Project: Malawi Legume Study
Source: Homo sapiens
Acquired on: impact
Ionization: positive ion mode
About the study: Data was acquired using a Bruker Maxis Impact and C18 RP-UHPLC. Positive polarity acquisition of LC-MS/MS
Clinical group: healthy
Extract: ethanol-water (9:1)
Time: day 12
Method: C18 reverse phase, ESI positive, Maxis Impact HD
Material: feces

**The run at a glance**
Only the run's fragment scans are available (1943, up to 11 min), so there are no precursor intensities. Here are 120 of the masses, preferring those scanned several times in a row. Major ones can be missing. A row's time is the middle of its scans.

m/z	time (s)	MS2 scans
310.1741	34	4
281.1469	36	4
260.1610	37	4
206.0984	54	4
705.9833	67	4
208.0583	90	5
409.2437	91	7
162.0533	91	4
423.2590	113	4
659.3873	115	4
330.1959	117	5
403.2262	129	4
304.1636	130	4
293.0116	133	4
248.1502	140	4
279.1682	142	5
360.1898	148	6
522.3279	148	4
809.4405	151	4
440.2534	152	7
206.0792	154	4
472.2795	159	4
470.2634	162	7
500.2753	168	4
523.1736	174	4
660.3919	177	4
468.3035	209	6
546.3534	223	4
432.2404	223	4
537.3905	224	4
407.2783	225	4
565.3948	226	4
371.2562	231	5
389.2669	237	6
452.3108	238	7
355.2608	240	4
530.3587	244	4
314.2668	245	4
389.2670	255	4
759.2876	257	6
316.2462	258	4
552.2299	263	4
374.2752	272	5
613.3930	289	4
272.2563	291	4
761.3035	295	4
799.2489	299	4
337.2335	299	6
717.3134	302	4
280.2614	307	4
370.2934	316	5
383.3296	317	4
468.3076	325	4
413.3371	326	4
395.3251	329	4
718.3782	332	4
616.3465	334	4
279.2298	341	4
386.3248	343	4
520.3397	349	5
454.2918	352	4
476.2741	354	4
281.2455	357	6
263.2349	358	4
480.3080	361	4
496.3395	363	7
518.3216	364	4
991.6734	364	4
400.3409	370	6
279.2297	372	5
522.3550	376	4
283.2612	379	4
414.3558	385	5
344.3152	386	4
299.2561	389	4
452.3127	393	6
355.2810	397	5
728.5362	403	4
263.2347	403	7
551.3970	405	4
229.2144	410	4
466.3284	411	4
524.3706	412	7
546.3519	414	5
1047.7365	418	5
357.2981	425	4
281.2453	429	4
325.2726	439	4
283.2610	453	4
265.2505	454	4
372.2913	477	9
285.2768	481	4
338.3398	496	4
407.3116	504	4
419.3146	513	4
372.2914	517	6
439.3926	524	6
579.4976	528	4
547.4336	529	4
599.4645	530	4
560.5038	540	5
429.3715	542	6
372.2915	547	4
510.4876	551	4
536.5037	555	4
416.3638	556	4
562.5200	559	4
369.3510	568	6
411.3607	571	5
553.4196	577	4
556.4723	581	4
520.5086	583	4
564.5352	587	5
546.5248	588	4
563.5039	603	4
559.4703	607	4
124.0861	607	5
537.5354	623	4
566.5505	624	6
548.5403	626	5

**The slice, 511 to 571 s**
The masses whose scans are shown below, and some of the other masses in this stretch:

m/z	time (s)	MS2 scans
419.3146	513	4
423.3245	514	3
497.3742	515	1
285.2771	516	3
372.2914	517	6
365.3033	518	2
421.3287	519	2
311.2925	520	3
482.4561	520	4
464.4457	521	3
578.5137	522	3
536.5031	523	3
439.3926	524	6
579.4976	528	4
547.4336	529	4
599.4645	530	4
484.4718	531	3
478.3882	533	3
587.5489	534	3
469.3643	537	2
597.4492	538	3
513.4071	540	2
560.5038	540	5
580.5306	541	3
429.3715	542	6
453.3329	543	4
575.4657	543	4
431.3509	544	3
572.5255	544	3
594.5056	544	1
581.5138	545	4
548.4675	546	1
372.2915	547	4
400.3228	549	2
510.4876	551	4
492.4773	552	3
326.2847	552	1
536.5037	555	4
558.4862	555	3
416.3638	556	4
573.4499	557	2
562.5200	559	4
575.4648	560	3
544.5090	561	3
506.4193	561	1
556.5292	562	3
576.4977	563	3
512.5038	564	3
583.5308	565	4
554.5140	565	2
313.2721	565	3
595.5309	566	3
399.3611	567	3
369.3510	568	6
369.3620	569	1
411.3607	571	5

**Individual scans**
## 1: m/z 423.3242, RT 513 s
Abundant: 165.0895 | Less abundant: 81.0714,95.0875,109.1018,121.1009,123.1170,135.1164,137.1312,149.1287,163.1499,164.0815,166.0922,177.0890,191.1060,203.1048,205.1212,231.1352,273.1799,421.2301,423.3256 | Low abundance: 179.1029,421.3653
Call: Tentative composition C29H43O2+. (p = 0.69). Class: Prenol lipids.
Ranked candidates: Vatiquinone, CC(C)=CCCC(C)=CCCC(C)=CCCC(C)(O)CCC1=C(C)C(=O)C(C)=C(C)C1=O as [M+H-H2O]+ 0.07; CC(C=CC1C(C)CCCC1(C)C)=CC=CC1(C)CCc2c(C)c(O)c(C)c(C)c2O1 as [M+H]+ 0.06; CC(C)=CCCC(C)=CCCC(C)=CC=CC1(C)CCc2c(C)c(O)c(C)c(C)c2O1 as [M+H]+ (in silico) 0.04; not listed 0.83
Peak formulas, by exact mass: 423.3256 = C29H43O2+ precursor; 231.1352 = C15H19O2+; 205.1212 = C13H17O2+; 203.1048 = C13H15O2+; 191.1060 = C12H15O2+; 177.0890 = C11H13O2+; 165.0895 = C10H13O2+; 137.1312 = C10H17+; 135.1164 = C10H15+; 123.1170 = C9H15+; 121.1009 = C9H13+; 109.1018 = C8H13+; 81.0714 = C6H9+

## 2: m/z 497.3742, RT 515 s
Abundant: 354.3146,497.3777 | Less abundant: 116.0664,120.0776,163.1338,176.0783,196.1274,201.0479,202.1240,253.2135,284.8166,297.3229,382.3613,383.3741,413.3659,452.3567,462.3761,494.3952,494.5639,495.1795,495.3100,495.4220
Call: Neutral losses: CH3NO to 452.3567.

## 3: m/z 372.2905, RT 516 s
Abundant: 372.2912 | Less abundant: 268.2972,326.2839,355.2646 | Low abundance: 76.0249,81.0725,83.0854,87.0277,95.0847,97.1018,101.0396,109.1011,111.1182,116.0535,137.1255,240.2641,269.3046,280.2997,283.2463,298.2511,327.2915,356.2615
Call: Likely formula C21H41NO2S ([M+H]+, ion C21H42NO2S+). (p = 0.92).
Ranked candidates for C21H41NO2S [M+H]+: CCCCCCCCCCCCCCCCCC1NC(C(=O)O)CS1 (in silico) 0.22; not listed 0.78
Peak formulas, by exact mass: 356.2615 = C20H38NO2S+; 355.2646 = C21H39O2S+; 326.2839 = C20H40NS+; 283.2463 = C18H35S+; 280.2997 = C19H38N+; 268.2972 = C18H38N+; 116.0535 = C5H10NS+; 111.1182 = C8H15+; 109.1011 = C8H13+; 101.0396 = C8H5+; 97.1018 = C7H13+; 95.0847 = C7H11+; 87.0277 = C4H7S+; 83.0854 = C6H11+

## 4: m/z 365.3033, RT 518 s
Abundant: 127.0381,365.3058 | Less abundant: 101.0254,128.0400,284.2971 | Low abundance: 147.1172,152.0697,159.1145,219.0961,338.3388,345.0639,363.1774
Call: Tentative composition C23H41O3+. A better scan would help confirm this. (p = 0.72).
Ranked candidates for C23H40O3 [M+H]+: 4-hydroxy-6-(11-methylheptadecyl)-pyran-2-one, CCCCCCC(C)CCCCCCCCCCc1cc(O)cc(=O)o1 0.16; 4-hydroxy-5-methyl-6-heptadecylpyran-2-one, CCCCCCCCCCCCCCCCCc1oc(=O)cc(O)c1C 0.04; not listed 0.80
Peak formulas, by exact mass: 365.3058 = C23H41O3+ precursor; 159.1145 = C12H15+; 147.1172 = C11H15+; 127.0381 = C6H7O3+

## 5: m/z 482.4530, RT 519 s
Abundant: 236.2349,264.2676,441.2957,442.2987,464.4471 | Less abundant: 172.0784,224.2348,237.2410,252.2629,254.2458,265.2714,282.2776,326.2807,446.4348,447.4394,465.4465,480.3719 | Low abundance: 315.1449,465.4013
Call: Lipid: Cer 30:1;O2 (C30H59NO3, [M+H]+).
Peak formulas, by exact mass: 464.4471 = C30H58NO2+; 446.4348 = C30H56NO+; 282.2776 = C18H36NO+; 264.2676 = C18H34N+; 254.2458 = C16H32NO+; 236.2349 = C16H30N+; 224.2348 = C15H30N+

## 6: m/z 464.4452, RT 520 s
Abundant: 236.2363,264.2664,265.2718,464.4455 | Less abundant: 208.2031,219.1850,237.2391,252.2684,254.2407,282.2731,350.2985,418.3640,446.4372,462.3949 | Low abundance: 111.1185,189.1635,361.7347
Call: Appears at about the same time as scan 5, and the two masses fit one molecule, C30H59NO3, as [M+H]+ there and [M+H-H2O]+ here. That would make the ion C30H58NO2+.
Peak formulas, by exact mass: 464.4455 = C30H58NO2+ precursor; 446.4372 = C30H56NO+; 264.2664 = C18H34N+; 252.2684 = C17H34N+; 236.2363 = C16H30N+; 208.2031 = C14H26N+; 189.1635 = C14H21+

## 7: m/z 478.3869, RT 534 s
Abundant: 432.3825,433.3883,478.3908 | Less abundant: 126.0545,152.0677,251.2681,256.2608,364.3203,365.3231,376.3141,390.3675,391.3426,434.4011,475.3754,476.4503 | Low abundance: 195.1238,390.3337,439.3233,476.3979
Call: Ion formula C29H52NO4+; adduct and structure open. (p = 0.99).
Peak formulas, by exact mass: 478.3908 = C29H52NO4+ precursor; 434.4011 = C28H52NO2+; 432.3825 = C28H50NO2+; 390.3675 = C26H48NO+; 390.3337 = C25H44NO2+; 364.3203 = C23H42NO2+; 256.2608 = C16H34NO+; 126.0545 = C6H8NO2+

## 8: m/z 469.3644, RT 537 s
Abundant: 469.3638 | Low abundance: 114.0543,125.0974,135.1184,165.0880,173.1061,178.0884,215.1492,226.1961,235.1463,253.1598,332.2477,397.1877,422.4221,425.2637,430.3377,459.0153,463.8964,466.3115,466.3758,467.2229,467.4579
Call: Tentative composition C29H50NaO3+. This ion alone may not settle the call.

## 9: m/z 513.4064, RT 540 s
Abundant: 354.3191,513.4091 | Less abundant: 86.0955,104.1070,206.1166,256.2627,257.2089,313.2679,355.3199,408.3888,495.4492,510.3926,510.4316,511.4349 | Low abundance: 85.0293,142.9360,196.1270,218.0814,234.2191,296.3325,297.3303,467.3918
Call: Fragments with one fitting formula: 104.1070 C5H14NO+, 86.0955 C5H12N+, 85.0293 C4H5O2+. Often a marker: 104.1070 (choline); isomers are possible.

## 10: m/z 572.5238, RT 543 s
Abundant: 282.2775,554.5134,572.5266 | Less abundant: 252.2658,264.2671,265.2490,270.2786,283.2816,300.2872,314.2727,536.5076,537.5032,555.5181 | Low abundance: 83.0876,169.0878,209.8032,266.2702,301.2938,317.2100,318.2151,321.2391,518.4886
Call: Likely formula C34H69NO5 ([M+H]+, ion C34H70NO5+). (p = 0.94). Class: Sphingolipids.
Peak formulas, by exact mass: 572.5266 = C34H70NO5+ precursor; 554.5134 = C34H68NO4+; 536.5076 = C34H66NO3+; 518.4886 = C34H64NO2+; 300.2872 = C18H38NO2+; 282.2775 = C18H36NO+; 270.2786 = C17H36NO+; 265.2490 = C18H33O+; 264.2671 = C18H34N+; 252.2658 = C17H34N+

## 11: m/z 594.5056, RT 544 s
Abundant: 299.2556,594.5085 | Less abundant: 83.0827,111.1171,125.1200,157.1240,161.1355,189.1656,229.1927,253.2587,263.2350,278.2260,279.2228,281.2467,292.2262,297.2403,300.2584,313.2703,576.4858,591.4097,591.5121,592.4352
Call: Comes out with scan 10, and the two masses fit one molecule, C34H69NO5, as [M+H]+ there and [M+Na]+ here. A weak lead: Cer 34:0;O4, C34H69NO5, [M+Na]+. This ion alone may not settle the call. (p = 0.53).
Peak formulas, by exact mass: 594.5085 = C34H69NNaO5+ precursor; 313.2703 = C19H37O3+; 299.2556 = C18H35O3+; 111.1171 = C8H15+

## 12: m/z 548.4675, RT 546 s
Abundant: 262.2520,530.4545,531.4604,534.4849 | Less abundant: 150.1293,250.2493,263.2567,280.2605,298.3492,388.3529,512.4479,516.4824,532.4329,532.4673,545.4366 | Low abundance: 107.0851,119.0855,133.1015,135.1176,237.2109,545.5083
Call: Tentative composition C34H62NO4+. (p = 0.71).
Peak formulas, by exact mass: 532.4329 = C33H58NO4+; 530.4545 = C34H60NO3+; 512.4479 = C34H58NO2+; 298.3492 = C20H44N+; 280.2605 = C18H34NO+; 262.2520 = C18H32N+; 250.2493 = C17H32N+; 135.1176 = C10H15+; 133.1015 = C10H13+; 119.0855 = C9H11+; 107.0851 = C8H11+

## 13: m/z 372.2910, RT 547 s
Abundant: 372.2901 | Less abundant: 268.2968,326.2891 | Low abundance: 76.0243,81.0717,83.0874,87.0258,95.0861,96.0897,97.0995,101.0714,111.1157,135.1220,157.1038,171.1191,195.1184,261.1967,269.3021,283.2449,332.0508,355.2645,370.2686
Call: Likely formula C21H41NO2S ([M+H]+, ion C21H42NO2S+). (p = 0.88).
Ranked candidates for C21H41NO2S [M+H]+: CCCCCCCCCCCCCCCCCC1NC(C(=O)O)CS1 (in silico) 0.22; not listed 0.78
Peak formulas, by exact mass: 372.2901 = C21H42NO2S+ precursor; 355.2645 = C21H39O2S+; 326.2891 = C20H40NS+; 283.2449 = C18H35S+; 268.2968 = C18H38N+; 171.1191 = C10H19S+; 157.1038 = C9H17S+; 111.1157 = C8H15+; 97.0995 = C7H13+; 95.0861 = C7H11+; 87.0258 = C4H7S+

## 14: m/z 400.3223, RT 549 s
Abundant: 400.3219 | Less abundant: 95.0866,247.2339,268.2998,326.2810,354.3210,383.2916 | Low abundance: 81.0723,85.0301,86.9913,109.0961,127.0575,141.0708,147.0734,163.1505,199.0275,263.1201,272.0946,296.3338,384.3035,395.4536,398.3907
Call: Neutral losses: CH2O2 to 354.3210. Fragments with one fitting formula: 95.0866 C7H11+. Candidate ion formulas, none certain: C26H42NO2+, score 0.20.

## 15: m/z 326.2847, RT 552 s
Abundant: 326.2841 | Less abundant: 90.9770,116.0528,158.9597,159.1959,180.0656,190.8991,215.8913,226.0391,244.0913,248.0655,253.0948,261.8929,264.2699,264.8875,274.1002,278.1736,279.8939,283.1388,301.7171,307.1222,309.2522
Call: Tentative composition C20H40NS+. May be an in-source fragment.

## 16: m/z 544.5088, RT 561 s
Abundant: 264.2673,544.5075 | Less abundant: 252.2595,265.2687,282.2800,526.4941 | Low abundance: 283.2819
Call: Ion formula C36H66NO2+; adduct and structure open. (p = 1.00).
Peak formulas, by exact mass: 544.5075 = C36H66NO2+ precursor; 526.4941 = C36H64NO+; 282.2800 = C18H36NO+; 264.2673 = C18H34N+

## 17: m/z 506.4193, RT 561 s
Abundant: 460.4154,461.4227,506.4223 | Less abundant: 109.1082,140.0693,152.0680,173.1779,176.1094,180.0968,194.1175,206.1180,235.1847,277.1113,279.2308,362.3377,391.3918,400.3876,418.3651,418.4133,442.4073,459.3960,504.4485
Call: Neutral losses: CH2O2 to 460.4154, CH2O2 + H2O to 442.4073.

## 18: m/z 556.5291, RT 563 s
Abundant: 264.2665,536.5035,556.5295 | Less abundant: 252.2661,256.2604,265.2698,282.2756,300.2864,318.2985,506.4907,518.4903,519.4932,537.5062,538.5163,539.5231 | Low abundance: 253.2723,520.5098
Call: Ion formula C34H70NO4+; adduct and structure open. (p = 1.00). Class: Sphingolipids.
Peak formulas, by exact mass: 556.5295 = C34H70NO4+ precursor; 538.5163 = C34H68NO3+; 520.5098 = C34H66NO2+; 506.4907 = C33H64NO2+; 318.2985 = C18H40NO3+; 300.2864 = C18H38NO2+; 282.2756 = C18H36NO+; 264.2665 = C18H34N+; 256.2604 = C16H34NO+; 252.2661 = C17H34N+

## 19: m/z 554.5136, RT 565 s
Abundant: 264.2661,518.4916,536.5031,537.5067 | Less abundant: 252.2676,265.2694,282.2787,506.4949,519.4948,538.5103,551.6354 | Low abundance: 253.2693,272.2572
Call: [M+H]+ of C34H67NO4. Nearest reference: Cer 34:1;O3; the fit is partial. (ceramide).
Peak formulas, by exact mass: 536.5031 = C34H66NO3+; 518.4916 = C34H64NO2+; 506.4949 = C33H64NO2+; 282.2787 = C18H36NO+; 272.2572 = C16H34NO2+; 252.2676 = C17H34N+

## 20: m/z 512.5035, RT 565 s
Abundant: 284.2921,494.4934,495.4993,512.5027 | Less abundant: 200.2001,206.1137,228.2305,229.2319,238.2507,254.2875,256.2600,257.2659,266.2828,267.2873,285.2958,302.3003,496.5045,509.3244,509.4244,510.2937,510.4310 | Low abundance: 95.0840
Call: Tentative: Cer 32:0;O2 (C32H65NO3, [M+H]+). Compound class: ceramide.
Peak formulas, by exact mass: 512.5027 = C32H66NO3+ precursor; 494.4934 = C32H64NO2+; 284.2921 = C18H38NO+; 266.2828 = C18H36N+; 256.2600 = C16H34NO+; 238.2507 = C16H32N+; 228.2305 = C14H30NO+; 95.0840 = C7H11+

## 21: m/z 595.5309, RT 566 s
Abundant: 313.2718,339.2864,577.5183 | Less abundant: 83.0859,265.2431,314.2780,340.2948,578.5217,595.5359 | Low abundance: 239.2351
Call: Tentative composition C37H71O5+.
Peak formulas, by exact mass: 577.5183 = C37H69O4+; 339.2864 = C21H39O3+; 313.2718 = C19H37O3+; 239.2351 = C16H31O+; 83.0859 = C6H11+

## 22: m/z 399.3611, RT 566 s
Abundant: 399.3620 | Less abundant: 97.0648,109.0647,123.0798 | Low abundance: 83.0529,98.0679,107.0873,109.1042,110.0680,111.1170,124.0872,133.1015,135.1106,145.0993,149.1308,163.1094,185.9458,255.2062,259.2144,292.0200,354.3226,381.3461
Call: Ion formula C28H47O+; adduct and structure open. (p = 0.96). Class: Steroids and steroid derivatives.
Ranked candidates for C28H46O [M+H]+: CCC(C)CCCC(C)C1CCC2C3CCC4=CC(=O)CCC4(C)C3CCC12C 0.22; campest-4-en-3-one, CC(C)C(C)CCC(C)C1CCC2C3CCC4=CC(=O)CCC4(C)C3CCC12C 0.18; CCC(CCCC(C)C)C1CCC2C3CCC4=CC(=O)CCC4(C)C3CCC12C 0.06; CC(C)CCCC(C)C1CCC2C3C(C)CC4=CC(=O)CCC4(C)C3CCC12C 0.05; CCC(CCCC1CCC2C3CCC4=CC(=O)CCC4(C)C3CCC12C)C(C)C 0.04; not listed 0.45
Peak formulas, by exact mass: 399.3620 = C28H47O+ precursor; 381.3461 = C28H45+; 163.1094 = C11H15O+; 149.1308 = C11H17+; 145.0993 = C11H13+; 133.1015 = C10H13+; 123.0798 = C8H11O+; 111.1170 = C8H15+; 109.0647 = C7H9O+; 97.0648 = C6H9O+

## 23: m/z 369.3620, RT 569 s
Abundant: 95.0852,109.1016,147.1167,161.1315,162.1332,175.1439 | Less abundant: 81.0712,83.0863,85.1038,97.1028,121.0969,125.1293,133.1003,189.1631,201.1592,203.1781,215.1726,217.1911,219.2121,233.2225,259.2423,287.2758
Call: Fragments with one fitting formula: 109.1016 C8H13+, 83.0863 C6H11+, 81.0712 C6H9+.

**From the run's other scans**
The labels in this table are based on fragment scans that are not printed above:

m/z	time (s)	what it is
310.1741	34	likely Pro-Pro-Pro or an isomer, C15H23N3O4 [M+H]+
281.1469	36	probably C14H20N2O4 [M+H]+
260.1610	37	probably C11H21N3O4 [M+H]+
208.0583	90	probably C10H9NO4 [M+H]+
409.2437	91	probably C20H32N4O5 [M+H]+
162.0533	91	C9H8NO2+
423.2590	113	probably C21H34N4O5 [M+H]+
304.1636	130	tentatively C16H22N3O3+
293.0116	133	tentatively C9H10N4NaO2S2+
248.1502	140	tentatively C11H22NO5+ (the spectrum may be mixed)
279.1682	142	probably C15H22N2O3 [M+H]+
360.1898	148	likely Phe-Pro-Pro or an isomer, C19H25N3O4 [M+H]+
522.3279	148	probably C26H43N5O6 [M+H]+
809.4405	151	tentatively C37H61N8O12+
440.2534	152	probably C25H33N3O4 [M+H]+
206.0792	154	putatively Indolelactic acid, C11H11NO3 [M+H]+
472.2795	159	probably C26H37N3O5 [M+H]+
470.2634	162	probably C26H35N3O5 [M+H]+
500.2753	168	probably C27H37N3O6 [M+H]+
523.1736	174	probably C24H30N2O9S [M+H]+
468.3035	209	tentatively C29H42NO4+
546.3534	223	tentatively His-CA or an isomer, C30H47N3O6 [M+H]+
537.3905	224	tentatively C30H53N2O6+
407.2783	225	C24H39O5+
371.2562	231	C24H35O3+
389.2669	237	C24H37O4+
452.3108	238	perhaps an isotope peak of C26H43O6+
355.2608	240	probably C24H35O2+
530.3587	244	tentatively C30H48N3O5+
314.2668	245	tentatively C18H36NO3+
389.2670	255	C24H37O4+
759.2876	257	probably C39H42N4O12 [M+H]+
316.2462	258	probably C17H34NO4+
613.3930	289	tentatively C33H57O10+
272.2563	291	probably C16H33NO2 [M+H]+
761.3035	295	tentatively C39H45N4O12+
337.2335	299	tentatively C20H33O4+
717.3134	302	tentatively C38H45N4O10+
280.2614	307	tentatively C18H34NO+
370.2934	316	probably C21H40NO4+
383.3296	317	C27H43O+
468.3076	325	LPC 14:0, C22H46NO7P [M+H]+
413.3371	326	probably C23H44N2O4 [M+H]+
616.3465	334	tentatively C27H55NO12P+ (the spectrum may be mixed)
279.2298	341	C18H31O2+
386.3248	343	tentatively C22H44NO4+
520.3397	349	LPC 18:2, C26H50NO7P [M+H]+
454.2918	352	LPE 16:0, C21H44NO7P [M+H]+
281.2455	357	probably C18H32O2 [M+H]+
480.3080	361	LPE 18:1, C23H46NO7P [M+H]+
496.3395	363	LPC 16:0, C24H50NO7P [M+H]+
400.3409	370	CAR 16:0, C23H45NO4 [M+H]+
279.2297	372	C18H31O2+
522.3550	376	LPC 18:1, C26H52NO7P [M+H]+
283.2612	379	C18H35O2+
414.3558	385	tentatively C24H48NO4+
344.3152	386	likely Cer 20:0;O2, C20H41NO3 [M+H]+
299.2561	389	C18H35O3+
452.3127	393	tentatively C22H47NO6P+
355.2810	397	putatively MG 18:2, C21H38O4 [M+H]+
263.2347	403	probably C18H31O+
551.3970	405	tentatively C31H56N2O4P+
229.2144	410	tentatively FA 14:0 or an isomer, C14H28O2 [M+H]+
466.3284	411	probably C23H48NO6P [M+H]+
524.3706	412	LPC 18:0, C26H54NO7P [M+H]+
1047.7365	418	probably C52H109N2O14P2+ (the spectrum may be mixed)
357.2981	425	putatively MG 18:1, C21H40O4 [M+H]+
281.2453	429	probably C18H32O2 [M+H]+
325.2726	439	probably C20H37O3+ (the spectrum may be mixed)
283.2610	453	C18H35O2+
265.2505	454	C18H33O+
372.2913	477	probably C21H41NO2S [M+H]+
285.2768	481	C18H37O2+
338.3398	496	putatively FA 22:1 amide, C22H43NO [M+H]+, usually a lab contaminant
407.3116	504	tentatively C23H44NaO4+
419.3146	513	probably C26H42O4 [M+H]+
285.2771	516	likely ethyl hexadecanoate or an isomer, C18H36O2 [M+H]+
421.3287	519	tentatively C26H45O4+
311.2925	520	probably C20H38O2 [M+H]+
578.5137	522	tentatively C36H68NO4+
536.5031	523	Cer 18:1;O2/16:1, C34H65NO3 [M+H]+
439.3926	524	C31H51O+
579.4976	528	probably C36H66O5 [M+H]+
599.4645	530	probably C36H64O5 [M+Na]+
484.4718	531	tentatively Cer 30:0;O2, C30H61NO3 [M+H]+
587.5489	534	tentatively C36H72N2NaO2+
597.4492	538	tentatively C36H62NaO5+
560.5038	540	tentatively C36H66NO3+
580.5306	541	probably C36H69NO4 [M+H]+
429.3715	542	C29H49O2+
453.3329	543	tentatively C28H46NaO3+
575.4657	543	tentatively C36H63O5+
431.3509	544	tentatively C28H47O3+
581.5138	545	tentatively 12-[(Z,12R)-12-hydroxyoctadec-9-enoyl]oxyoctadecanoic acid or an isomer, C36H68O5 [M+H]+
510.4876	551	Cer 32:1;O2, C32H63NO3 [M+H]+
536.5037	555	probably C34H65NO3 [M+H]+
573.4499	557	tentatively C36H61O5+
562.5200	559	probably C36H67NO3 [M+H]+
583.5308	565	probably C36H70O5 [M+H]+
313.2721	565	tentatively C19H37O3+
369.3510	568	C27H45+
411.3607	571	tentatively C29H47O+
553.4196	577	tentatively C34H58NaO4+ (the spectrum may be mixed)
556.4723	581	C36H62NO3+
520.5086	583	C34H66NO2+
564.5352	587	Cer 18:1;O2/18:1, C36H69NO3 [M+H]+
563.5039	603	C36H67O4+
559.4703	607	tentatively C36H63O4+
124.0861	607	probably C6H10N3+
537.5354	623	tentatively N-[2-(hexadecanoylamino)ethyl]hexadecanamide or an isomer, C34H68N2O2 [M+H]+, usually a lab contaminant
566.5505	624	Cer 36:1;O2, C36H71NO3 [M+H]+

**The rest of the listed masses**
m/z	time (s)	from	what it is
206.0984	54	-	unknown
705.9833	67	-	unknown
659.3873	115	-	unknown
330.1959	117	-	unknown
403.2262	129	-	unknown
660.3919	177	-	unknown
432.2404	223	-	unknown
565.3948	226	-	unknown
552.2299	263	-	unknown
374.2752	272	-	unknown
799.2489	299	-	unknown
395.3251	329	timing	probably [M+H-H2O]+ of the molecule that gives 413.3371 (C23H44N2O4)
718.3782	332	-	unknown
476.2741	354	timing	probably [M+Na]+ of the molecule that gives 454.2918 (LPE 16:0)
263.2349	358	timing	probably [M+H-H2O]+ of the molecule that gives 281.2455 (C18H32O2)
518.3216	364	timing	probably [M+Na]+ of the molecule that gives 496.3395 (LPC 16:0)
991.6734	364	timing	probably [2M+H]+ of the molecule that gives 496.3395 (LPC 16:0)
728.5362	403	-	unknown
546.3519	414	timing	probably [M+Na]+ of the molecule that gives 524.3706 (LPC 18:0)
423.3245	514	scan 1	tentatively C29H43O2+
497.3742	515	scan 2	unknown
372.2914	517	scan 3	probably C21H41NO2S [M+H]+
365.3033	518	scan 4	tentatively C23H41O3+
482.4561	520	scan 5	Cer 30:1;O2, C30H59NO3 [M+H]+
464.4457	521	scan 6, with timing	probably [M+H-H2O]+ of the molecule that gives 482.4561 (Cer 30:1;O2)
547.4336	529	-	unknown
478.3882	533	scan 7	C29H52NO4+
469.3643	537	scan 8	tentatively C29H50NaO3+
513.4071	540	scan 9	unknown
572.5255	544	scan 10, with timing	probably [M+H]+ of the molecule that gives 594.5056 (tentatively Cer 34:0;O4)
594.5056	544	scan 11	tentatively Cer 34:0;O4, C34H69NO5 [M+Na]+
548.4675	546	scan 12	tentatively C34H62NO4+
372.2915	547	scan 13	probably C21H41NO2S [M+H]+
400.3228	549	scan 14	unknown
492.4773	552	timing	probably [M+H-H2O]+ of the molecule that gives 510.4876 (Cer 32:1;O2)
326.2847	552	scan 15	tentatively C20H40NS+
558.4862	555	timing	probably [M+Na]+ of the molecule that gives 536.5037 (C34H65NO3)
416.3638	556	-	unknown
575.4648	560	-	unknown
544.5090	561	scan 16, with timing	probably [M+H-H2O]+ of the molecule that gives 562.5200 (C36H67NO3)
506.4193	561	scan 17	unknown
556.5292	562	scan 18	C34H70NO4+
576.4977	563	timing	probably [M+Na]+ of the molecule that gives 554.5140 (tentatively Cer 34:1;O3 or an isomer)
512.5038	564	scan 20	tentatively Cer 32:0;O2 or an isomer, C32H65NO3 [M+H]+
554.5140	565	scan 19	tentatively Cer 34:1;O3 or an isomer, C34H67NO4 [M+H]+
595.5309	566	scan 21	tentatively C37H71O5+
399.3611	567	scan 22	C28H47O+
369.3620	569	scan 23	unknown
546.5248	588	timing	probably [M+H-H2O]+ of the molecule that gives 564.5352 (Cer 18:1;O2/18:1)
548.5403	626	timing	probably [M+H-H2O]+ of the molecule that gives 566.5505 (Cer 36:1;O2)

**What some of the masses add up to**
- At 326 s, 2 masses probably come from one molecule, C23H44N2O4: 413.3371 [M+H]+ and 395.3251 [M+H-H2O]+.
- At 352 s, 2 masses probably come from one molecule, LPE 16:0 (C21H44NO7P): 454.2918 [M+H]+ and 476.2741 [M+Na]+.
- At 357 s, 2 masses probably come from one molecule, C18H32O2: 281.2455 [M+H]+ and 263.2349 [M+H-H2O]+.
- At 363 s, 3 masses probably come from one molecule, LPC 16:0 (C24H50NO7P): 496.3395 [M+H]+, 518.3216 [M+Na]+ and 991.6734 [2M+H]+.
- At 412 s, 2 masses probably come from one molecule, LPC 18:0 (C26H54NO7P): 524.3706 [M+H]+ and 546.3519 [M+Na]+.
- At 520 s, 2 masses probably come from one molecule, Cer 30:1;O2 (C30H59NO3): 482.4561 [M+H]+ and 464.4457 [M+H-H2O]+.
- At 544 s, 2 masses probably come from one molecule, tentatively Cer 34:0;O4 (C34H69NO5): 594.5056 [M+Na]+ and 572.5255 [M+H]+.
- At 551 s, 2 masses probably come from one molecule, Cer 32:1;O2 (C32H63NO3): 510.4876 [M+H]+ and 492.4773 [M+H-H2O]+.
- At 555 s, 2 masses probably come from one molecule, C34H65NO3: 536.5037 [M+H]+ and 558.4862 [M+Na]+.
- At 559 s, 2 masses probably come from one molecule, C36H67NO3: 562.5200 [M+H]+ and 544.5090 [M+H-H2O]+.
- At 565 s, 2 masses probably come from one molecule, tentatively Cer 34:1;O3 or an isomer (C34H67NO4): 554.5140 [M+H]+ and 576.4977 [M+Na]+.
- At 587 s, 2 masses probably come from one molecule, Cer 18:1;O2/18:1 (C36H69NO3): 564.5352 [M+H]+ and 546.5248 [M+H-H2O]+.
- At 624 s, 2 masses probably come from one molecule, Cer 36:1;O2 (C36H71NO3): 566.5505 [M+H]+ and 548.5403 [M+H-H2O]+.